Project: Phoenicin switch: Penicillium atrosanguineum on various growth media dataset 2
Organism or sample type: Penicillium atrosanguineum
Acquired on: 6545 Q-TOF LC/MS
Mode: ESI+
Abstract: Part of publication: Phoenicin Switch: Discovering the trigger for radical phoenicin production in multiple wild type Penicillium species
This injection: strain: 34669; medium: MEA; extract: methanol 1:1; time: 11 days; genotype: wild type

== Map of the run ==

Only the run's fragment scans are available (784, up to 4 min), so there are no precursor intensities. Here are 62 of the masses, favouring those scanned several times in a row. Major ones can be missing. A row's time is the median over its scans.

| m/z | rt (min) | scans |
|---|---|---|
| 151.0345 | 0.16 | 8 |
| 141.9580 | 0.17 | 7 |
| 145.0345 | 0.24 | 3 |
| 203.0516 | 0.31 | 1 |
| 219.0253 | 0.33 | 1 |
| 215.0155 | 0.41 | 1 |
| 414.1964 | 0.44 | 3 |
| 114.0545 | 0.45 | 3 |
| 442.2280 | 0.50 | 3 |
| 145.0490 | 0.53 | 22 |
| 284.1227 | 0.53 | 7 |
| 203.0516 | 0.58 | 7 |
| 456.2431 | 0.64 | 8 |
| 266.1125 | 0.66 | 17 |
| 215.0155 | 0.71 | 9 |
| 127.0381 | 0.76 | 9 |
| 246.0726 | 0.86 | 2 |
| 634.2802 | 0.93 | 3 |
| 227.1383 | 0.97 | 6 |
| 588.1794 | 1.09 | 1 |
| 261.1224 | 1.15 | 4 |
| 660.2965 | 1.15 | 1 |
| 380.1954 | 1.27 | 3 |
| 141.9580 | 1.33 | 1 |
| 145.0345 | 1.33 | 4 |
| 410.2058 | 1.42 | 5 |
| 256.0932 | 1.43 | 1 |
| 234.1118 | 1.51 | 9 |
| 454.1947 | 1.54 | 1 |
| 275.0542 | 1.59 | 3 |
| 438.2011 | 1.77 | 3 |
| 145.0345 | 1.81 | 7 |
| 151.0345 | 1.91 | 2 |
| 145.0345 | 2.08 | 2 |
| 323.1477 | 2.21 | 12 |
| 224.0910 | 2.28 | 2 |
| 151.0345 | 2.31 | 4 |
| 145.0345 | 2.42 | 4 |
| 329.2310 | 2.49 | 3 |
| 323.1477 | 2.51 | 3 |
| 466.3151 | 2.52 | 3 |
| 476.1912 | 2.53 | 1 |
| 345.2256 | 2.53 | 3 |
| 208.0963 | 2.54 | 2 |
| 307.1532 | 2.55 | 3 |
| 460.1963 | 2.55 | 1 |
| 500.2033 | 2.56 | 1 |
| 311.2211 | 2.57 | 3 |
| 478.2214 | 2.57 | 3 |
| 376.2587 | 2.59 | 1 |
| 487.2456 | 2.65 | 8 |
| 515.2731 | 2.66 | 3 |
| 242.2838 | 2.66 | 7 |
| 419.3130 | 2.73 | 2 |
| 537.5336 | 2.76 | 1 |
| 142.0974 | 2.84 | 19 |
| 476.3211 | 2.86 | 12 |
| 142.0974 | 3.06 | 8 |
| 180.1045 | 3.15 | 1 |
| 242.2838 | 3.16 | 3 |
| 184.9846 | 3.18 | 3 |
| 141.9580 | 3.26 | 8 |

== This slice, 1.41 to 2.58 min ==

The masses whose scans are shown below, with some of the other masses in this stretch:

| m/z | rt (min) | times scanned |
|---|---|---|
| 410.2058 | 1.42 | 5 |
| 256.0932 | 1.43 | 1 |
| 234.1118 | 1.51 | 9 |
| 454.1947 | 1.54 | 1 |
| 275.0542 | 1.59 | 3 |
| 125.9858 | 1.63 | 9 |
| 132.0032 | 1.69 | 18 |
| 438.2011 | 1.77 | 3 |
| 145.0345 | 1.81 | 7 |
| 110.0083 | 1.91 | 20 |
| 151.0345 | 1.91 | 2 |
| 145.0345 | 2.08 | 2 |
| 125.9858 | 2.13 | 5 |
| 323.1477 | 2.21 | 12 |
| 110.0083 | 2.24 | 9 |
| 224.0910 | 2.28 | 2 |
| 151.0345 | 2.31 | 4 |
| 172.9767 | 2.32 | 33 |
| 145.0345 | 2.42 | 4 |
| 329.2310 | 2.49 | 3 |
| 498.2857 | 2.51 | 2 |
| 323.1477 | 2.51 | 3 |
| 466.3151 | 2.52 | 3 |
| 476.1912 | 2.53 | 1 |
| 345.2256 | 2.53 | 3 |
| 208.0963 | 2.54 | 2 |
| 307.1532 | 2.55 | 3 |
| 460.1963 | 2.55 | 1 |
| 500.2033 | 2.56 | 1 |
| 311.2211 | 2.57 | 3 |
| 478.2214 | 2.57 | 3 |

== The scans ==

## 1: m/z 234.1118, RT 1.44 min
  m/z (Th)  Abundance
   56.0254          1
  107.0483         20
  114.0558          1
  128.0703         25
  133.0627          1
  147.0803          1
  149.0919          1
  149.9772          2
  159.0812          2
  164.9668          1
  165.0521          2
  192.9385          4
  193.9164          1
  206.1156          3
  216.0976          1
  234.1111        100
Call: Likely formula C13H15NO3 ([M+H]+, ion C13H16NO3+).
Fragment ions:
  234.1111 precursor
  206.1156 C12H16NO2+ (CO lost)
  159.0812 C11H11O+ (C2H5NO2 lost)
  147.0803 C10H11O+ (C3H5NO2 lost)
  128.0703 C6H10NO2+ (C7H6O lost)
  107.0483 C7H7O+ (C6H9NO2 lost)

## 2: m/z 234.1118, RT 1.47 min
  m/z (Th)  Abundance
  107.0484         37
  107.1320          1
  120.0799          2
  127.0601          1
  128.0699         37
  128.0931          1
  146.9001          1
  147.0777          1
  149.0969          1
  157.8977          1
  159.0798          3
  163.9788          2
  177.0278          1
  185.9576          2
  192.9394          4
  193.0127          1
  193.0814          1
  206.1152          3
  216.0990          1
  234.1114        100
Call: Likely formula C13H15NO3 ([M+H]+, ion C13H16NO3+).
Fragment ions:
  234.1114 precursor
  206.1152 C12H16NO2+ (CO lost)
  159.0798 C11H11O+ (C2H5NO2 lost)
  128.0699 C6H10NO2+ (C7H6O lost)
  120.0799 C8H10N+ (C5H6O3 lost)
  107.0484 C7H7O+ (C6H9NO2 lost)

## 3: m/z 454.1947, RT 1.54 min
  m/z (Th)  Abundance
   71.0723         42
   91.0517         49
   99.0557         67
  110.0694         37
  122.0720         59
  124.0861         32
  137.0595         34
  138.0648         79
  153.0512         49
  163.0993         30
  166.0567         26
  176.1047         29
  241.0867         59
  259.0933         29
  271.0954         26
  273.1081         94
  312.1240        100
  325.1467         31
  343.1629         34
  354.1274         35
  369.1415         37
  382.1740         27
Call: Ranked ion formulas (unconfirmed): C24H28N3O6+, score 0.17.

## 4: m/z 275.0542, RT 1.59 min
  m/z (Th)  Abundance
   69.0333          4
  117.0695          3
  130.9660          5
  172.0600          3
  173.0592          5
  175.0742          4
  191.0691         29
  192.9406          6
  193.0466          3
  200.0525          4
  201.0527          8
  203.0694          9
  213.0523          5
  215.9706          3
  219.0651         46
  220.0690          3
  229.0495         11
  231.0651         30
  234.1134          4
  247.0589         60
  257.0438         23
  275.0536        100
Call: Ion formula probably C14H11O6+.
Candidates for C14H10O6 [M+H]+, with the chance of each:
  3,4,8,9-tetrahydroxy-1-methylbenzo[c]chromen-6-one, Cc1cc(O)c(O)c2oc(=O)c3cc(O)c(O)cc3c12 0.06
  3,4,9,10-tetrahydroxy-8-methylbenzo[c]chromen-6-one, Cc1cc2c(=O)oc3c(O)c(O)ccc3c2c(O)c1O 0.04
  1,2,3-trihydroxy-6-methoxyxanthen-9-one, COc1ccc2c(=O)c3c(O)c(O)c(O)cc3oc2c1 0.04
  not listed 0.86
Fragment ions:
  275.0536 precursor
  257.0438 C14H9O5+ (H2O lost)
  247.0589 C13H11O5+ (CO lost)
  231.0651 C13H11O4+ (CO2 lost)
  229.0495 C13H9O4+ (CH2O2 lost)
  219.0651 C12H11O4+ (C2O2 lost)
  213.0523 C13H9O3+ (CH2O3 lost)
  203.0694 C12H11O3+ (C2O3 lost)
  201.0527 C12H9O3+ (C2H2O3 lost)
  191.0691 C11H11O3+ (C3O3 lost)
  175.0742 C11H11O2+ (C3O4 lost)
  173.0592 C11H9O2+ (C3H2O4 lost)
  69.0333 C4H5O+

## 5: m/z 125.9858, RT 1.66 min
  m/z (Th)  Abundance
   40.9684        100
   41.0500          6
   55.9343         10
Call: Reads as inorganic or metal-containing ion. This scan alone may not settle the call.

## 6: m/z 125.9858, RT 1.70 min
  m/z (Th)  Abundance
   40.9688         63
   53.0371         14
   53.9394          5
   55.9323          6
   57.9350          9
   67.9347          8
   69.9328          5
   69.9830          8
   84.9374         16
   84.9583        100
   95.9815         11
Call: Reads as inorganic or metal-containing ion.

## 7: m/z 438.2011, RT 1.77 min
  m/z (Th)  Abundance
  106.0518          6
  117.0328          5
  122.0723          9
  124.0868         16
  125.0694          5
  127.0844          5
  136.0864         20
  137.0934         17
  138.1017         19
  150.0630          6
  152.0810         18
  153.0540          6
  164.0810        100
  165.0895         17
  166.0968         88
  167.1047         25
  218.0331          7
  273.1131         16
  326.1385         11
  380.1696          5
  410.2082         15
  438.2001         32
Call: Precursor loses CO to 410.2082. Ranked ion formulas (unconfirmed): C24H28N3O5+, score 0.35.

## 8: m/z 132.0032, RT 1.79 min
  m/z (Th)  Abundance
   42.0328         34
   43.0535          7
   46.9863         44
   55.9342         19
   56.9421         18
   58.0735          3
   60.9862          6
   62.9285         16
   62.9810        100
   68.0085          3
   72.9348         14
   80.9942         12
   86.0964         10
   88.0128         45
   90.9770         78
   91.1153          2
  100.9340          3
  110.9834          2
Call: Reads as inorganic or metal-containing ion.

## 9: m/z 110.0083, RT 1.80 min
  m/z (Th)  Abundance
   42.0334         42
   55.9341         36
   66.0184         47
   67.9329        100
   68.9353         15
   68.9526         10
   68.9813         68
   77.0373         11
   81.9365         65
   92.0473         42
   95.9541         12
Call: Reads as inorganic or metal-containing ion.

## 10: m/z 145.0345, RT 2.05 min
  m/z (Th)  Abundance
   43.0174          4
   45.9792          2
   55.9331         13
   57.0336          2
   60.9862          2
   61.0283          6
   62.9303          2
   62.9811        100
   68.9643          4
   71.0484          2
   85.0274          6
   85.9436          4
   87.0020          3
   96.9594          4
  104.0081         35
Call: Reads as inorganic or metal-containing ion. This scan alone may not settle the call.

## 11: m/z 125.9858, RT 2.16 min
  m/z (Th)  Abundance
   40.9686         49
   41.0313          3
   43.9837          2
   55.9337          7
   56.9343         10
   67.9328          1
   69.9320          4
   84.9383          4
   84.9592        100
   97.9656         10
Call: Reads as inorganic or metal-containing ion.

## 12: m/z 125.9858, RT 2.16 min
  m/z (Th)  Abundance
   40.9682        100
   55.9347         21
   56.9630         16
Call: Reads as inorganic or metal-containing ion.

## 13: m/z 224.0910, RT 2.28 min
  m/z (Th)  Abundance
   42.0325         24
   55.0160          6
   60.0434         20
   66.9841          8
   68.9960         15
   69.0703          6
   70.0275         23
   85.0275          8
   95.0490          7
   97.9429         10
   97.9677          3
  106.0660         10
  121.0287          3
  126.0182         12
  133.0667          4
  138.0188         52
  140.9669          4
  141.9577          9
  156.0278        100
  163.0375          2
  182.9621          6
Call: Ion formula probably C11H14NO4+.
Fragment ions:
  156.0278 C6H6NO4+ (C5H8 lost)
  138.0188 C6H4NO3+ (C5H10O lost)
  126.0182 C5H4NO3+ (C6H10O lost)
  106.0660 C7H8N+ (C4H6O4 lost)
  95.0490 C6H7O+ (C5H7NO3 lost)
  85.0275 C4H5O2+ (C7H9NO2 lost)
  70.0275 C3H4NO+ (C8H10O3 lost)
  69.0703 C5H9+ (C6H5NO4 lost)
  68.9960 C3HO2+ (C8H13NO2 lost)
  60.0434 C2H6NO+ (C9H8O3 lost)
  55.0160 C3H3O+ (C8H11NO3 lost)
  42.0325 C2H4N+ (C9H10O4 lost)

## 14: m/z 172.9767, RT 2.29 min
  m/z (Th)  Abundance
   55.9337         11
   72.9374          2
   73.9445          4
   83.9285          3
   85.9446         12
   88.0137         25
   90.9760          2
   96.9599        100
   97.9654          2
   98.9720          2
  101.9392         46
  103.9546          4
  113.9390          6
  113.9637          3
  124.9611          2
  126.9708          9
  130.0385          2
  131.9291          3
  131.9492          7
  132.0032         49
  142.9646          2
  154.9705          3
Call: Reads as inorganic or metal-containing ion.

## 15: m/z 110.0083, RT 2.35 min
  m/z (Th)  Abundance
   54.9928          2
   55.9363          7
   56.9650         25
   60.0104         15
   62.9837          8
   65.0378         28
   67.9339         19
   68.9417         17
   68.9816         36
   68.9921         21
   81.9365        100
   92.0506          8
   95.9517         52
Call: Reads as inorganic or metal-containing ion.

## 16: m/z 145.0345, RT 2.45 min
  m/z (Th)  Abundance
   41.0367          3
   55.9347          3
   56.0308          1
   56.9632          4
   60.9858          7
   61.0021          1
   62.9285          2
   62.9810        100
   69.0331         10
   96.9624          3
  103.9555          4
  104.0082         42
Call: Reads as inorganic or metal-containing ion. This scan alone may not settle the call.

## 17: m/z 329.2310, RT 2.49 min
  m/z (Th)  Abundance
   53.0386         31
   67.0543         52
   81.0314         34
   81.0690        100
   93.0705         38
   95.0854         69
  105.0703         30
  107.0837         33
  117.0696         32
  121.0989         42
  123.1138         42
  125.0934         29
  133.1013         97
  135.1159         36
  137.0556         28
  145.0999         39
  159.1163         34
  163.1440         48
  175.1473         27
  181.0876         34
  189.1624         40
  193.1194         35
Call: The ion is C18H33O5+. This scan alone may not settle the call.
Fragment ions:
  175.1473 C13H19+
  159.1163 C12H15+
  145.0999 C11H13+
  135.1159 C10H15+ (C8H18O5 lost)
  133.1013 C10H13+
  117.0696 C9H9+
  107.0837 C8H11+
  105.0703 C8H9+
  95.0854 C7H11+
  93.0705 C7H9+
  81.0690 C6H9+
  81.0314 C5H5O+
  67.0543 C5H7+
  53.0386 C4H5+

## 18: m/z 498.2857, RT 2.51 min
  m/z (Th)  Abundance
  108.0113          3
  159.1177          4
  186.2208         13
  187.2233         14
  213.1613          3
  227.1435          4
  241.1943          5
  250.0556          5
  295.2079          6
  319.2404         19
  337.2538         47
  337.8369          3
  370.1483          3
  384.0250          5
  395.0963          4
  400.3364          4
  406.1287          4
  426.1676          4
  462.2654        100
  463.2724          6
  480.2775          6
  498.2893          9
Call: The ion is C26H44NO6S+.
Fragment ions:
  498.2893 precursor
  480.2775 C26H42NO5S+ (H2O lost)
  462.2654 C26H40NO4S+ (2 H2O lost)
  319.2404 C24H31+
  295.2079 C18H31OS+
  241.1943 C18H25+
  186.2208 C12H28N+

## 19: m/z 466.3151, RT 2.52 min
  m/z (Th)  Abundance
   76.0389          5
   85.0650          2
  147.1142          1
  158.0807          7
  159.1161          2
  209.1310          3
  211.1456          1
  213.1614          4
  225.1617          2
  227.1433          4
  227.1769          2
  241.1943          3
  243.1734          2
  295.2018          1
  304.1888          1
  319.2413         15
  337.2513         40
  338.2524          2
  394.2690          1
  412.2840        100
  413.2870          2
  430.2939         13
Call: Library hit: glycocholic acid; C26H43NO6; [M+H]+; CC(CCC(=O)NCC(=O)O)C1CCC2C3C(O)CC4CC(O)CCC4(C)C3CC(O)C12C.
Fragment ions:
  430.2939 C26H40NO4+ (2 H2O lost)
  412.2840 C26H38NO3+ (3 H2O lost)
  337.2513 C24H33O+
  319.2413 C24H31+
  241.1943 C18H25+
  227.1769 C17H23+
  227.1433 C16H19O+
  213.1614 C16H21+
  209.1310 C16H17+
  159.1161 C12H15+
  158.0807 C7H12NO3+ from *C(C)CCC(=O)NCC(=O)O
  76.0389 C2H6NO2+

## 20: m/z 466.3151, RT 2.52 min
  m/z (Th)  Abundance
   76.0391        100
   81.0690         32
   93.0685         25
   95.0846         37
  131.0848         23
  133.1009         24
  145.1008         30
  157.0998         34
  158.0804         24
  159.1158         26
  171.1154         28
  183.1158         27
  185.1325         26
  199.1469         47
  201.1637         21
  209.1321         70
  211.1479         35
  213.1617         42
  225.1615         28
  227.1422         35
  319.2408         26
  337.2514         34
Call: [M+H]+ of glycocholic acid (C26H43NO6); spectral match. OC1CCC2(C)C(C1)CC(O)C1C2CC(O)C2(C)C(C(C)CCC(=O)NCC(=O)O)CCC12.
Fragment ions:
  319.2408 C24H31+
  227.1422 C16H19O+
  225.1615 C17H21+
  213.1617 C16H21+
  211.1479 C16H19+
  209.1321 C16H17+
  201.1637 C15H21+
  199.1469 C15H19+
  185.1325 C14H17+
  183.1158 C14H15+
  171.1154 C13H15+
  159.1158 C12H15+
  158.0804 C7H12NO3+ from *C(C)CCC(=O)NCC(=O)O
  157.0998 C12H13+
  145.1008 C11H13+
  133.1009 C10H13+
  131.0848 C10H11+
  95.0846 C7H11+
  93.0685 C7H9+
  81.0690 C6H9+
  76.0391 C2H6NO2+

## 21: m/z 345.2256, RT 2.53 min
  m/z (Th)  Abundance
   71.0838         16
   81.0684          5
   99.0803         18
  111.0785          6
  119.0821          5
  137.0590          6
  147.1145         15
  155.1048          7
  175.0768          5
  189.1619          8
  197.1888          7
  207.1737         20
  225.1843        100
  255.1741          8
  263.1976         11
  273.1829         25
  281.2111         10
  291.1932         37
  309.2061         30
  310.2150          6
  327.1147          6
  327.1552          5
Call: Ion formula probably C18H33O6+.
Candidates for C18H32O6 [M+H]+, with the chance of each:
  delta14-9-PhytoF, CCC(O)C=CC(O)C1CC(O)C(CCCCCCCC(=O)O)O1 0.14
  FA 18:2+4O, CCC(O)C1CC(O)C(C=CC(O)CCCCCCCC(=O)O)O1 0.13
  delta14-10-PhytoF, CCC(O)C=CC1OC(C(O)CCCCCCCC(=O)O)CC1O 0.12
  not listed 0.61
Fragment ions:
  309.2061 C18H29O4+ (2 H2O lost)
  291.1932 C18H27O3+ (3 H2O lost)
  281.2111 C17H29O3+ (CH2O2 + H2O lost)
  273.1829 C18H25O2+
  263.1976 C17H27O2+
  255.1741 C18H23O+
  225.1843 C14H25O2+ (C4H8O4 lost)
  207.1737 C14H23O+ (C4H10O5 lost)
  197.1888 C13H25O+ (C5H8O5 lost)
  189.1619 C14H21+
  175.0768 C11H11O2+
  155.1048 C9H15O2+ (C9H18O4 lost)
  147.1145 C11H15+
  137.0590 C8H9O2+
  111.0785 C7H11O+
  99.0803 C6H11O+
  81.0684 C6H9+
  71.0838 C5H11+

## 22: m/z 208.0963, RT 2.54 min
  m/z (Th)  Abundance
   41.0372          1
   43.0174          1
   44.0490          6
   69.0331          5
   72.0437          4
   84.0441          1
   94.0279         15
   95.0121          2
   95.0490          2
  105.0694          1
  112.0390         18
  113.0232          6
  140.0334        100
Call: The ion is C11H14NO3+. This scan alone may not settle the call.
Fragment ions:
  140.0334 C6H6NO3+ (C5H8 lost)
  113.0232 C5H5O3+ (C6H9N lost)
  112.0390 C5H6NO2+ (C6H8O lost)
  94.0279 C5H4NO+ (C6H10O2 lost)
  69.0331 C4H5O+ (C7H9NO2 lost)
  44.0490 C2H6N+ (C9H8O3 lost)

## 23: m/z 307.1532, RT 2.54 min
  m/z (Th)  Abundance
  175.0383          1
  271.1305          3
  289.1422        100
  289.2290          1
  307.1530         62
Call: Likely formula C17H22O5 ([M+H]+, ion C17H23O5+).
Fragment ions:
  307.1530 precursor
  289.1422 C17H21O4+ (H2O lost)

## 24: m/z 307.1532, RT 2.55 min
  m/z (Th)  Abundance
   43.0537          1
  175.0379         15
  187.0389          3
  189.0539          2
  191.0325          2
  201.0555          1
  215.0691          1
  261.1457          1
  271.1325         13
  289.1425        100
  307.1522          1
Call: Likely formula C17H22O5 ([M+H]+, ion C17H23O5+).
Fragment ions:
  307.1522 precursor
  289.1425 C17H21O4+ (H2O lost)
  271.1325 C17H19O3+ (2 H2O lost)
  175.0379 C10H7O3+ (C7H16O2 lost)

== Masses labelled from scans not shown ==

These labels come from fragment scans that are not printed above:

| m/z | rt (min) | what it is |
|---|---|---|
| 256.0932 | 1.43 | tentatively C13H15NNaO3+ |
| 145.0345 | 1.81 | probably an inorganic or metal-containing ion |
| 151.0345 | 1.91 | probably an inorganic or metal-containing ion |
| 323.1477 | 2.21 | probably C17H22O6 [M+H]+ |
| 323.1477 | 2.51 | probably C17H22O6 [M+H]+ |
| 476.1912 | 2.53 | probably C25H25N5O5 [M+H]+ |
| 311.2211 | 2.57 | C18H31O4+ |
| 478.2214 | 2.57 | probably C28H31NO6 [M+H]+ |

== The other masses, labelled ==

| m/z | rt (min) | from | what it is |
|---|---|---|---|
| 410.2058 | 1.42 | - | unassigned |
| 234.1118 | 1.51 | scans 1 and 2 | probably C13H15NO3 [M+H]+ |
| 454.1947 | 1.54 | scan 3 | unassigned |
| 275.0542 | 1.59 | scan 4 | tentatively C14H11O6+ |
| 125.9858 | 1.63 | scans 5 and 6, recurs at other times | probably an inorganic or metal-containing ion (perhaps background, or a peak's tail) |
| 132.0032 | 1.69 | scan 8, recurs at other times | probably an inorganic or metal-containing ion (perhaps background, or a peak's tail) |
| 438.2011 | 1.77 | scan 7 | unassigned |
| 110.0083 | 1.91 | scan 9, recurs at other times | probably an inorganic or metal-containing ion (perhaps background, or a peak's tail) |
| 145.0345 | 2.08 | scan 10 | probably an inorganic or metal-containing ion |
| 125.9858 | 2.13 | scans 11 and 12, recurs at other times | probably an inorganic or metal-containing ion (perhaps background, or a peak's tail) |
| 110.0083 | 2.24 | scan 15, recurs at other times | probably an inorganic or metal-containing ion (perhaps background, or a peak's tail) |
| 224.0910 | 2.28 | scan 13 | tentatively C11H14NO4+ |
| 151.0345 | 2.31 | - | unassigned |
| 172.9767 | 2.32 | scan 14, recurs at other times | probably an inorganic or metal-containing ion (perhaps background, or a peak's tail) |
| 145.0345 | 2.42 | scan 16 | probably an inorganic or metal-containing ion |
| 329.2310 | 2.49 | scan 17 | probably C18H33O5+ |
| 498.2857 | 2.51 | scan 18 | C26H44NO6S+ |
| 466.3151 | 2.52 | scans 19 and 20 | putatively glycocholic acid, C26H43NO6 [M+H]+ |
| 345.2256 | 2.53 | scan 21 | tentatively C18H33O6+ |
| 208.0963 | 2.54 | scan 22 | probably C11H14NO3+ |
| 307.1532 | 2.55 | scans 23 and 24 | probably C17H22O5 [M+H]+ |
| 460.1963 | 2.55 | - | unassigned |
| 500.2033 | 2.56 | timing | probably [M+Na]+ of the molecule that gives 478.2214 (C28H31NO6) |

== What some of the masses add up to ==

- At 2.57 min, 2 masses probably come from one molecule, C28H31NO6: 478.2214 [M+H]+ and 500.2033 [M+Na]+.